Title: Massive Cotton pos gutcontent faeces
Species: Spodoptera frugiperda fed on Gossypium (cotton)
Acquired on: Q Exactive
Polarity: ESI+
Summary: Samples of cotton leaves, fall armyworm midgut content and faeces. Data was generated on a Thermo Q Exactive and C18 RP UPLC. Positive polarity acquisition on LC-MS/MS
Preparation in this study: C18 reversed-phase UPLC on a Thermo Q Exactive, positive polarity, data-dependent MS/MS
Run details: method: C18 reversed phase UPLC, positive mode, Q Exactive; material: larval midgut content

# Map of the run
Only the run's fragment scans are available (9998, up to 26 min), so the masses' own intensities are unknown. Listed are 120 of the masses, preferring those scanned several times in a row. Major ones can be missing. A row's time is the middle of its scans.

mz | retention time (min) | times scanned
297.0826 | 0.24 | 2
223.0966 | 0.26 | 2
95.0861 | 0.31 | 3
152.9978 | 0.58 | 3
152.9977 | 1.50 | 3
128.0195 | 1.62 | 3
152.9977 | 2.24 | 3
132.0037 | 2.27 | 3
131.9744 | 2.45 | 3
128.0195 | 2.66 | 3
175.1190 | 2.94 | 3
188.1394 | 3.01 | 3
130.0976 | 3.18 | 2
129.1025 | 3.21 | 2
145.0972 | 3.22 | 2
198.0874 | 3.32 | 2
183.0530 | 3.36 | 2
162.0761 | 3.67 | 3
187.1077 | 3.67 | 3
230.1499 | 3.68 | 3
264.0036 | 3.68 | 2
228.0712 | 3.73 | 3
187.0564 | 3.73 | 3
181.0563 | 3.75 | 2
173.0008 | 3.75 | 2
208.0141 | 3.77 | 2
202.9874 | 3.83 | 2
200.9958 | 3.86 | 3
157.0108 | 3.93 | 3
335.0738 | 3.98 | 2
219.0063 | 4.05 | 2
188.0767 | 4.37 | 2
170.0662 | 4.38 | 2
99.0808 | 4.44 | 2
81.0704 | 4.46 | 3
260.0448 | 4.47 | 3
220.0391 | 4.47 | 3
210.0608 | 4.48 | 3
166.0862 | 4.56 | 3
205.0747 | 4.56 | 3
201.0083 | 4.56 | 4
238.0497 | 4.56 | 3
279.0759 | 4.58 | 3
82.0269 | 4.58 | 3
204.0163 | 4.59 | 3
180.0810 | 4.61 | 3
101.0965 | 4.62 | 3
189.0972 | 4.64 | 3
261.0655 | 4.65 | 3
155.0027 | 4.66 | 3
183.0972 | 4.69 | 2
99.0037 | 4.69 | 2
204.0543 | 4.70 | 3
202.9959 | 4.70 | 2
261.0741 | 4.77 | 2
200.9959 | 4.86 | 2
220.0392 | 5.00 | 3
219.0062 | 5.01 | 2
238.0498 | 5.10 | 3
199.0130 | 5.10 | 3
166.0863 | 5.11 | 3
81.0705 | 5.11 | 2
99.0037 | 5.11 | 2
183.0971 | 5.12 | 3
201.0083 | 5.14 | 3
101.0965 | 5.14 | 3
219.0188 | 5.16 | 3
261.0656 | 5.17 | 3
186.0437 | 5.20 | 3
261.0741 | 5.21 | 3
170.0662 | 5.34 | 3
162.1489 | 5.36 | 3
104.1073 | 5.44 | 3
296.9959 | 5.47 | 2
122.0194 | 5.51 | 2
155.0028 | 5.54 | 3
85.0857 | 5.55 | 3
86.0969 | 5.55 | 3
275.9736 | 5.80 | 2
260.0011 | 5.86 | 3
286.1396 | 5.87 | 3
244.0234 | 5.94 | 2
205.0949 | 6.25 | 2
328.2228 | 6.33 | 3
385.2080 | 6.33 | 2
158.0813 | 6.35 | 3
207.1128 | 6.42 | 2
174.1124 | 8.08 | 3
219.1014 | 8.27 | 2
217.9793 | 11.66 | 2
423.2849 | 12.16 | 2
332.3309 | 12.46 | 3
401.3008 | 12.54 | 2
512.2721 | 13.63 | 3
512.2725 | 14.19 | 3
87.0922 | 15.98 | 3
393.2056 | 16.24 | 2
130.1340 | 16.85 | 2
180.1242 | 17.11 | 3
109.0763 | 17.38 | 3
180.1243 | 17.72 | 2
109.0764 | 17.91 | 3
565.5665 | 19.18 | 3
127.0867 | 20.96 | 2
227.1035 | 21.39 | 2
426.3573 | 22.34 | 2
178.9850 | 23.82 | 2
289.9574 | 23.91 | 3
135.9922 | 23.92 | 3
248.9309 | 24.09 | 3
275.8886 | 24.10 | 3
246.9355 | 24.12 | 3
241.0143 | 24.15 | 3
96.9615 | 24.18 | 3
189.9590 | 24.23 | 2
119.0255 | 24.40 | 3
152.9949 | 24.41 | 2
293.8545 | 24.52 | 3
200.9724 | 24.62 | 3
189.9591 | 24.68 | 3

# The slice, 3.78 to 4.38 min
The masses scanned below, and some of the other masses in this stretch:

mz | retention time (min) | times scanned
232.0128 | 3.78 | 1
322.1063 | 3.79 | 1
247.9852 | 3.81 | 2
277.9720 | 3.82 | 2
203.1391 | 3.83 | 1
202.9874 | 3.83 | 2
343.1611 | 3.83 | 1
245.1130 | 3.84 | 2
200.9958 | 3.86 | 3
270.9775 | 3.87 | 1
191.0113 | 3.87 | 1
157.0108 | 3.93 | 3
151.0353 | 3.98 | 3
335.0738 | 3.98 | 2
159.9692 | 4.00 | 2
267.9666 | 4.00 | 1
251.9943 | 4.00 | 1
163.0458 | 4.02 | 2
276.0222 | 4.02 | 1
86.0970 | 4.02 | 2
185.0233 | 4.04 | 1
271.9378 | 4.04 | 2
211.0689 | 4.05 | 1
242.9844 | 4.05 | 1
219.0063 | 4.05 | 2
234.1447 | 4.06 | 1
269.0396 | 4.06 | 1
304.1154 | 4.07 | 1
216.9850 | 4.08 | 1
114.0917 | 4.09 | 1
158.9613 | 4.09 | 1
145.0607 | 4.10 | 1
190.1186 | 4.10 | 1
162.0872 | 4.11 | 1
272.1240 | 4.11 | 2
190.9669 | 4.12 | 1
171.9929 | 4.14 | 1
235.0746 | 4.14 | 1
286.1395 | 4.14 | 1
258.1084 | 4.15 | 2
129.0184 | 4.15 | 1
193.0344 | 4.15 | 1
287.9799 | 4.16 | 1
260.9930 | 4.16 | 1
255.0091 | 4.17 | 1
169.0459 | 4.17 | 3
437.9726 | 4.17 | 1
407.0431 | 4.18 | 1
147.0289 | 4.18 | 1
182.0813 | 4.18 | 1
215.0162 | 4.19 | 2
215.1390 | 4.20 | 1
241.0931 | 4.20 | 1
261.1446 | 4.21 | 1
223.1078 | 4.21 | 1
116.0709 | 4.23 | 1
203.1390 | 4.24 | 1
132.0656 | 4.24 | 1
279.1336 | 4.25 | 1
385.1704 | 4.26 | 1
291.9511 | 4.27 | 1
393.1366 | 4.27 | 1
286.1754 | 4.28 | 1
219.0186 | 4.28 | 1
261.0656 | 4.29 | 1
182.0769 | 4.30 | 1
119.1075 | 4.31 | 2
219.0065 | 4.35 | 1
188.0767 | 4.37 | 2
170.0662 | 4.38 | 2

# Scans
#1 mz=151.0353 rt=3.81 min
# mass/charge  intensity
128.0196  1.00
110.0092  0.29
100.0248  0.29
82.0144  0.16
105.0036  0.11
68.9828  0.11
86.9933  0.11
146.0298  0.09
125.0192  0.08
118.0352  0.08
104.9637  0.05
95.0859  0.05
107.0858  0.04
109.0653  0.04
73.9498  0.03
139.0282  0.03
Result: Probably not a sample metabolite as such: magnesium adduct ion, MgC5H7N2O2+. Estimated probability 0.79.

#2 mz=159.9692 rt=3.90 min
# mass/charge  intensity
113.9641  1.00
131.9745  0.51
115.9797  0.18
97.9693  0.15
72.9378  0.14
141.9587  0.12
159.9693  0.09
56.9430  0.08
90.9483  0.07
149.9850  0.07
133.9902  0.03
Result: Likely inorganic or metal-containing ion. Estimated probability 0.80.

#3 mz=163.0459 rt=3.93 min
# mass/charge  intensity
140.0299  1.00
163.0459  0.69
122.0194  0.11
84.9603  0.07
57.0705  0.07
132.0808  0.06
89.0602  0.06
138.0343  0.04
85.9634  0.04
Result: No confident formula. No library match.

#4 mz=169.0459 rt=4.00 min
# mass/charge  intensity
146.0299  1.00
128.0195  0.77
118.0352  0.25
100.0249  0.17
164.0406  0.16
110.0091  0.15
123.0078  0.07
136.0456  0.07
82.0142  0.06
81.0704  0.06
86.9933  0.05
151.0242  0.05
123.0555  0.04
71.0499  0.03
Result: Probably not a sample metabolite as such: magnesium adduct ion, MgC5H9N2O3+. This scan alone may not settle the call. Estimated probability 0.91.

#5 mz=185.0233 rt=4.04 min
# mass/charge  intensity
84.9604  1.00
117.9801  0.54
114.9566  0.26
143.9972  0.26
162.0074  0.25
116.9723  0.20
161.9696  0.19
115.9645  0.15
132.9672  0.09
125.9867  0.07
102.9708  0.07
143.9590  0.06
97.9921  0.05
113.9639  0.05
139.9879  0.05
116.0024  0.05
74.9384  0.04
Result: Likely inorganic or metal-containing ion. Estimated probability 0.80.

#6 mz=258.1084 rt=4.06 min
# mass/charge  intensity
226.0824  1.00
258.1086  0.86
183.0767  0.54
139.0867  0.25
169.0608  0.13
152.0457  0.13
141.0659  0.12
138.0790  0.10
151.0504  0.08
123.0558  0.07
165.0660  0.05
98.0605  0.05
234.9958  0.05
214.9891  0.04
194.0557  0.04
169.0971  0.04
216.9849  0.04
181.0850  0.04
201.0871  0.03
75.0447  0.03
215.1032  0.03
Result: Ion formula C10H16N3O5+; adduct and structure open. Estimated probability 0.93.
Fragment ions:
m/z 258.1086 C10H16N3O5+ precursor
m/z 226.0824 C9H12N3O4+ loss of CH4O
m/z 183.0767 C8H11N2O3+ loss of C2H5NO2
m/z 169.0608 C7H9N2O3+ loss of C3H7NO2
m/z 165.0660 C8H9N2O2+ loss of C2H7NO3
m/z 152.0457 C6H6N3O2+
m/z 151.0504 C7H7N2O2+
m/z 141.0659 C6H9N2O2+
m/z 139.0867 C7H11N2O+
m/z 138.0790 C7H10N2O+•
m/z 123.0558 C6H7N2O+
m/z 98.0605 C5H8NO+

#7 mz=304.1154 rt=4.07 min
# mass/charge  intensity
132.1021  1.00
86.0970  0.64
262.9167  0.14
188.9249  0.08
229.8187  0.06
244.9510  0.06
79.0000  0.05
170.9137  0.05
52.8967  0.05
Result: Tentative composition C14H19NNaO5+. Estimated probability 0.51.
Fragment ions:
m/z 132.1021 C6H14NO2+
m/z 86.0970 C5H12N+

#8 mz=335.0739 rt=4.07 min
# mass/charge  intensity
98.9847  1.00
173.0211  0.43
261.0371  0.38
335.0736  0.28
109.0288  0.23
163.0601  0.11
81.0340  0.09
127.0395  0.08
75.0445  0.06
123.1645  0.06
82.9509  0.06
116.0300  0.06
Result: Ion C9H20O11P+, likely [M+H]+ of C9H19O11P; structure open. Estimated probability 0.99.
Structure candidates for C9H19O11P [M+H]+, most likely first:
Glycerylphosphoinositol, O=P(O)(OCC(O)CO)OC1C(O)C(O)C(O)C(O)C1O (39%)
O=P(O)(OCC(O)CO)OC1OC(CO)C(O)C(O)C1O (4%)
O=P(O)(OC(CO)CO)OC1C(O)C(O)C(O)C(O)C1O (in silico) (3%)
other (54%)
Fragment ions:
m/z 335.0736 C9H20O11P+ precursor
m/z 261.0371 C6H14O9P+ loss of C3H6O2
m/z 173.0211 C3H10O6P+
m/z 163.0601 C6H11O5+
m/z 127.0395 C6H7O3+
m/z 109.0288 C6H5O2+
m/z 98.9847 H4O4P+
m/z 81.0340 C5H5O+
m/z 75.0445 C3H7O2+

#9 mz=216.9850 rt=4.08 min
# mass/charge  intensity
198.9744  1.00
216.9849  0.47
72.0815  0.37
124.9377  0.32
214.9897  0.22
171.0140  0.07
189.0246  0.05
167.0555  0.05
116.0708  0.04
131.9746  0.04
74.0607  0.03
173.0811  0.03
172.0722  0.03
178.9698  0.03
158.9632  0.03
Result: Losses from the precursor: H2O to 198.9744. No confident formula. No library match.

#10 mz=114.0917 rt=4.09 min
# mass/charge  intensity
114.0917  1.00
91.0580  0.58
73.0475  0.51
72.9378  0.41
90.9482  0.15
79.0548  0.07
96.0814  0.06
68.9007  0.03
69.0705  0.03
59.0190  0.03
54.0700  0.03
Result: Ion formula C6H12NO+; adduct and structure open. This scan alone may not settle the call. Some main peaks are unassigned, so the spectrum may be mixed.

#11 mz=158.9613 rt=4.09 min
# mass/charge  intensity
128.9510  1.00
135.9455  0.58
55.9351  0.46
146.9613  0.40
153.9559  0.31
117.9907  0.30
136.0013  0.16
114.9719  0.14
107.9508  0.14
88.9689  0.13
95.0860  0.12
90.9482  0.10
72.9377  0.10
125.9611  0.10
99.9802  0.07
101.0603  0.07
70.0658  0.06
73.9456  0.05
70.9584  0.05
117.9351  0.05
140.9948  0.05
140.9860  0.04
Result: Likely salt cluster ion. Estimated probability 0.80.

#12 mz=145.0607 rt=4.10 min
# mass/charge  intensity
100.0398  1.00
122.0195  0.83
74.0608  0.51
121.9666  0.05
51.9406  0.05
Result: Ion C5H9N2O3+, likely [M+H]+ of C5H8N2O3; structure open. Estimated probability 0.76.
Fragment ions:
m/z 100.0398 C4H6NO2+ loss of CH3NO
m/z 74.0608 C3H8NO+ loss of C2HNO2

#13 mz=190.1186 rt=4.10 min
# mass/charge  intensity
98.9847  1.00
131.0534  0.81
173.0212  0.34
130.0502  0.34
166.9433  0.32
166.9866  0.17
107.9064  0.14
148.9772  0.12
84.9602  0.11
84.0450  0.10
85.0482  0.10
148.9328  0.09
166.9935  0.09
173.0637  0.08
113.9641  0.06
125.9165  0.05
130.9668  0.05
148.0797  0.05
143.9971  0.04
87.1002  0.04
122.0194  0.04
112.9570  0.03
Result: Fragments with one fitting formula: 130.0502 C5H8NO3+, 84.0450 C4H6NO+. No confident formula. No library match.

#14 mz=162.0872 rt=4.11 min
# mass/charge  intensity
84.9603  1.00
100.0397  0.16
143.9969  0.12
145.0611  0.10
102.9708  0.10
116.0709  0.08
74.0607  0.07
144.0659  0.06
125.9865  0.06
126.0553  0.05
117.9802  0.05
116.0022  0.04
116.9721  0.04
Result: Elutes with scan 12, and together they fit one molecule, C5H8N2O3, as [M+H]+ there and [M+NH4]+ here. The ion is then C5H12N3O3+.

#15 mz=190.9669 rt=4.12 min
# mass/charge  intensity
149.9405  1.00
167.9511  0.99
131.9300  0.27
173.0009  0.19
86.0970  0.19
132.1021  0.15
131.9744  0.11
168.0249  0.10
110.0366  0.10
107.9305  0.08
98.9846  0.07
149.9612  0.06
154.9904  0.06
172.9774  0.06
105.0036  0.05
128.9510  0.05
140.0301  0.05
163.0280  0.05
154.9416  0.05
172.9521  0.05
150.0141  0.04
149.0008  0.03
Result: Likely inorganic or metal-containing ion. Estimated probability 0.80.

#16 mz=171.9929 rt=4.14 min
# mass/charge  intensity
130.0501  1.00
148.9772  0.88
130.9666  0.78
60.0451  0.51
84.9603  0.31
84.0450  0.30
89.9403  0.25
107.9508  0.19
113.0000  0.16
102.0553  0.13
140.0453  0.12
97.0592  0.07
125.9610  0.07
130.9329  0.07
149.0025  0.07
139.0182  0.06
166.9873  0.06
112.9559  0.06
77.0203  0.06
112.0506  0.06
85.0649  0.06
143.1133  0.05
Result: Likely inorganic or metal-containing ion. This scan alone may not settle the call. Estimated probability 0.78.

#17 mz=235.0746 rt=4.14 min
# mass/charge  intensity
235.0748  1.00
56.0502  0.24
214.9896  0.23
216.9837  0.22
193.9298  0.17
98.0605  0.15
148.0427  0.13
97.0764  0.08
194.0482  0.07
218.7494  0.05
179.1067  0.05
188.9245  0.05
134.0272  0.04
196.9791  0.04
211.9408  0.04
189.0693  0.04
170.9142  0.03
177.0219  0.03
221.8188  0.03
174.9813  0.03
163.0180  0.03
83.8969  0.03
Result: Losses from the precursor: CH2O2 to 189.0693. Fragments with one fitting formula: 98.0605 C5H8NO+, 97.0764 C5H9N2+, 56.0502 C3H6N+. No confident formula. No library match.

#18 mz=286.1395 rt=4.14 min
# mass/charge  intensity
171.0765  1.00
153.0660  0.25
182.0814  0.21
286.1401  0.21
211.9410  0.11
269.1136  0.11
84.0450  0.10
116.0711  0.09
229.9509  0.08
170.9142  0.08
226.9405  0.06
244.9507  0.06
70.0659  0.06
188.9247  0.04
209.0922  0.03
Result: Ion C12H20N3O5+, likely [M+H]+ of C12H19N3O5; structure open. Estimated probability 0.85.
Fragment ions:
m/z 286.1401 C12H20N3O5+ precursor
m/z 269.1136 C12H17N2O5+ loss of NH3
m/z 182.0814 C9H12NO3+
m/z 171.0765 C7H11N2O3+
m/z 153.0660 C7H9N2O2+
m/z 116.0711 C5H10NO2+
m/z 84.0450 C4H6NO+
m/z 70.0659 C4H8N+

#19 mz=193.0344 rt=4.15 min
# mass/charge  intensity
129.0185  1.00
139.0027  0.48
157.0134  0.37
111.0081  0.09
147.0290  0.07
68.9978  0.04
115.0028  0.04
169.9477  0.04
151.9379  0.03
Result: Neutral formula C6H8O7 ([M+H]+); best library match Citric acid, SMILES O=C(O)C(O)(CC(=O)O)CC(=O)O.
Fragment ions:
m/z 157.0134 C6H5O5+ loss of 2 H2O
m/z 147.0290 C5H7O5+ loss of CH2O2
m/z 129.0185 C5H5O4+ loss of CH2O2 + H2O
m/z 115.0028 C4H3O4+ loss of C2H6O3
m/z 111.0081 C5H3O3+
m/z 68.9978 C3HO2+

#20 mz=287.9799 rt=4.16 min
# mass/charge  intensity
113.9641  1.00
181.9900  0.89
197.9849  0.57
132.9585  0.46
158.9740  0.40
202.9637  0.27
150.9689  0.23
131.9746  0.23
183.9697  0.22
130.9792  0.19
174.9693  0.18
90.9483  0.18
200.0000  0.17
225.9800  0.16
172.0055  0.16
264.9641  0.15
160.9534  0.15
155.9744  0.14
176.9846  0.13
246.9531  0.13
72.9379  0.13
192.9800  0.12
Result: Likely inorganic or metal-containing ion. Estimated probability 0.80.

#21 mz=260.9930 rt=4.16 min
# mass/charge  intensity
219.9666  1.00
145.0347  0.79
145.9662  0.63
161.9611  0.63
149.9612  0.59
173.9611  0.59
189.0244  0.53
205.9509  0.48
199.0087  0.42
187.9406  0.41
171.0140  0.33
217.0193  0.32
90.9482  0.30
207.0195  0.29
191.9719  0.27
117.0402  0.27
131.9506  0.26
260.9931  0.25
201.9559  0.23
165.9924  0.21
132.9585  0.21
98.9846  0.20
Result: Probably not a sample metabolite as such: iron adduct ion, FeC7H11NO6+. Estimated probability 0.85.

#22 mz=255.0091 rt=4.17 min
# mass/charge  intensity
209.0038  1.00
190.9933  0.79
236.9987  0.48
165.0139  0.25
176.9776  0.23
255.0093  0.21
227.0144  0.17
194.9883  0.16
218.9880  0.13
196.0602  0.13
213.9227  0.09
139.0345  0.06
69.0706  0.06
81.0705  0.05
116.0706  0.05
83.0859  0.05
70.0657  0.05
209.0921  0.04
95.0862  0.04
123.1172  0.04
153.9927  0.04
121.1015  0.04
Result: Losses from the precursor: H2O to 236.9987, CO to 227.0144, CH2O2 to 209.0038, CH2O2 + H2O to 190.9933. Tentative formulas, best first: C7H12O6PS+, score 0.08. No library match.

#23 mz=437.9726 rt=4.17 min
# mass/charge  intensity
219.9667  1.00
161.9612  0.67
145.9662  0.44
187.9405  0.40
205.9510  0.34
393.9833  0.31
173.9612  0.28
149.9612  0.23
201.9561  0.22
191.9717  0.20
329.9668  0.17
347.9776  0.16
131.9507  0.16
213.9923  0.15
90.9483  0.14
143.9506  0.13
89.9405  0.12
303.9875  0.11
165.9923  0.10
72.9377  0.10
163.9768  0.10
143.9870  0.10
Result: Likely inorganic or metal-containing ion. Estimated probability 0.80.

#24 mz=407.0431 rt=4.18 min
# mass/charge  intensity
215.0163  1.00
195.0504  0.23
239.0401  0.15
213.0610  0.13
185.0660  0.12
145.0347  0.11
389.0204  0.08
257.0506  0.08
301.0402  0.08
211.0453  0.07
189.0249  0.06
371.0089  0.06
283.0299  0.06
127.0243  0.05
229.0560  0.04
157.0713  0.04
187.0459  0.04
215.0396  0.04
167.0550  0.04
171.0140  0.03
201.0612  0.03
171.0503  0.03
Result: Elutes with scan 19, and together they fit one molecule, C6H8O7, as [M+H]+ there and [2M+Na]+ here. [2M+Na]+ of C6H8O7, probably Citric acid, O=C(O)CC(O)(CC(=O)O)C(=O)O. This ion alone may not settle the call. Estimated probability 0.83.
Fragment ions:
m/z 301.0402 C8H13O12+
m/z 283.0299 C8H11O11+
m/z 257.0506 C7H13O10+
m/z 239.0401 C7H11O9+
m/z 229.0560 C6H13O9+
m/z 215.0163 C6H8NaO7+
m/z 213.0610 C6H13O8+
m/z 211.0453 C6H11O8+
m/z 195.0504 C6H11O7+
m/z 185.0660 C5H13O7+

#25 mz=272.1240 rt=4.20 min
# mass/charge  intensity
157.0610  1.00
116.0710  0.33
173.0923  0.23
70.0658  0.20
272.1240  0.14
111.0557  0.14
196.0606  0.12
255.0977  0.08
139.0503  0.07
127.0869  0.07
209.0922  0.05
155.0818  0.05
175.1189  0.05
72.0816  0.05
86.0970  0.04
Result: Ion C11H18N3O5+, likely [M+H]+ of C11H17N3O5; structure open. Estimated probability 0.98. Class: Carboxylic acids and derivatives.
Fragment ions:
m/z 272.1240 C11H18N3O5+ precursor
m/z 255.0977 C11H15N2O5+ loss of NH3
m/z 209.0922 C10H13N2O3+ loss of CH5NO2
m/z 196.0606 C9H10NO4+ loss of C2H8N2O
m/z 173.0923 C7H13N2O3+ loss of C4H5NO2
m/z 157.0610 C6H9N2O3+
m/z 155.0818 C7H11N2O2+
m/z 139.0503 C6H7N2O2+
m/z 127.0869 C6H11N2O+
m/z 116.0710 C5H10NO2+
m/z 111.0557 C5H7N2O+
m/z 86.0970 C5H12N+
m/z 72.0816 C4H10N+
m/z 70.0658 C4H8N+

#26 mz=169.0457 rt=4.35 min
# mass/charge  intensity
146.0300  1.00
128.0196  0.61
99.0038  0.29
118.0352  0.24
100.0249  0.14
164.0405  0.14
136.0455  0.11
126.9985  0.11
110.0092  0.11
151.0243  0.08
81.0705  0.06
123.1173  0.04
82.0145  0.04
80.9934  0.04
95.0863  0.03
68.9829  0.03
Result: Probably not a sample metabolite as such: magnesium adduct ion, MgC5H9N2O3+. This scan alone may not settle the call. Estimated probability 0.91.

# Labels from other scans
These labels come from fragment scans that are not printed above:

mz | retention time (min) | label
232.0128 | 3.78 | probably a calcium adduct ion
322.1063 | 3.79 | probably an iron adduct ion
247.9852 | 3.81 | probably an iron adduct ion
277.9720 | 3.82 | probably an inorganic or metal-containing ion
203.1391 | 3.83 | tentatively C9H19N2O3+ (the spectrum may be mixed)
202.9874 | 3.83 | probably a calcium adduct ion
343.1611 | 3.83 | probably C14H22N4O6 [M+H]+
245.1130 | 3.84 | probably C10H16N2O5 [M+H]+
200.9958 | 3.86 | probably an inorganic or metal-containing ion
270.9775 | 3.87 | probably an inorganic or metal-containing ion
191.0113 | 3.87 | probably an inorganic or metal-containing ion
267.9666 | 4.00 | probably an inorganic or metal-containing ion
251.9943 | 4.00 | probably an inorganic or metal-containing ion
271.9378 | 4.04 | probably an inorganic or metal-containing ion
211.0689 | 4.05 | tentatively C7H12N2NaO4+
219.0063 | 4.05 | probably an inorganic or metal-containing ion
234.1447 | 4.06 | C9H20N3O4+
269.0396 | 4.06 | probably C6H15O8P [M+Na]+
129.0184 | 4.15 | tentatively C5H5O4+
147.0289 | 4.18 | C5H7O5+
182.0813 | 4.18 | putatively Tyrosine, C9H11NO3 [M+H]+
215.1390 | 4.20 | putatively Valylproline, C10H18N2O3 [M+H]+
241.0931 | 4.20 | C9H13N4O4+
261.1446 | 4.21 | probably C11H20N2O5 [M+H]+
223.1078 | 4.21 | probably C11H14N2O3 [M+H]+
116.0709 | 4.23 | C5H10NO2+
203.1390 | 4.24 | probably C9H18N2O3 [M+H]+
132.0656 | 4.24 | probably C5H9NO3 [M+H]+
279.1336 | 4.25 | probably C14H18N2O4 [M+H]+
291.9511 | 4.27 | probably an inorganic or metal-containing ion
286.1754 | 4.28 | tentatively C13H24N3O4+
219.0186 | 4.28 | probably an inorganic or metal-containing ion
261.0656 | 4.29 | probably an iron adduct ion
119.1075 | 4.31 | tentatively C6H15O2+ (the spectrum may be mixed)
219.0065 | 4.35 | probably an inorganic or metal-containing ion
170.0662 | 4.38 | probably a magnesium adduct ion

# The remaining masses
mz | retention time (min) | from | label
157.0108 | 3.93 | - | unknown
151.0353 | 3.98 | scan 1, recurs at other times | probably a magnesium adduct ion (perhaps background, or a peak's tail)
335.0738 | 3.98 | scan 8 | probably C9H19O11P [M+H]+
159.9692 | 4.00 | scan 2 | probably an inorganic or metal-containing ion
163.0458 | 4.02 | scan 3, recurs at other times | unknown (perhaps background, or a peak's tail)
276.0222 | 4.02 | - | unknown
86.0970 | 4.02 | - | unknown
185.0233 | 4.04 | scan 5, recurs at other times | probably an inorganic or metal-containing ion (perhaps background, or a peak's tail)
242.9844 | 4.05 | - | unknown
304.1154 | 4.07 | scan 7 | tentatively C14H19NNaO5+
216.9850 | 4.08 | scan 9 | unknown
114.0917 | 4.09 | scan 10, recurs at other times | probably C6H12NO+ (the spectrum may be mixed) (perhaps background, or a peak's tail)
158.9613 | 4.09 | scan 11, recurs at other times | probably a salt cluster ion (perhaps background, or a peak's tail)
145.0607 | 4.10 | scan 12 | probably C5H8N2O3 [M+H]+
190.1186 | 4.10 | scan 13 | unknown
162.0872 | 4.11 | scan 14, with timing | probably [M+NH4]+ of the molecule that gives 145.0607 (C5H8N2O3)
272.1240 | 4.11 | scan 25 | probably C11H17N3O5 [M+H]+
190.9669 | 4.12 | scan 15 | probably an inorganic or metal-containing ion
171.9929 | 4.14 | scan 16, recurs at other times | probably an inorganic or metal-containing ion (perhaps background, or a peak's tail)
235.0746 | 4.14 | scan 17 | unknown
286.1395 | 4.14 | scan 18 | probably C12H19N3O5 [M+H]+
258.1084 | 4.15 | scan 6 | C10H16N3O5+
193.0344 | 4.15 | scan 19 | putatively Citric acid, C6H8O7 [M+H]+
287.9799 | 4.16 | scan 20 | probably an inorganic or metal-containing ion
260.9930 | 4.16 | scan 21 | probably an iron adduct ion
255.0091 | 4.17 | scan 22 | unknown
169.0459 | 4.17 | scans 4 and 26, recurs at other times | probably a magnesium adduct ion (perhaps background, or a peak's tail)
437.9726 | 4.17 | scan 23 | probably an inorganic or metal-containing ion
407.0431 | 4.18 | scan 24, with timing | probably [2M+Na]+ of the molecule that gives 193.0344 (putatively Citric acid)
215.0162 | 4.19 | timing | probably [M+Na]+ of the molecule that gives 193.0344 (putatively Citric acid)
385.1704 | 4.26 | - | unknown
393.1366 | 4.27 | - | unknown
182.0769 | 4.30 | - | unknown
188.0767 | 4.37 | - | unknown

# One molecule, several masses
- At 4.10 min, 2 masses probably come from one molecule, C5H8N2O3: 145.0607 [M+H]+ and 162.0872 [M+NH4]+.
- At 4.15 min, 3 masses probably come from one molecule, putatively Citric acid (C6H8O7): 193.0344 [M+H]+, 215.0162 [M+Na]+ and 407.0431 [2M+Na]+.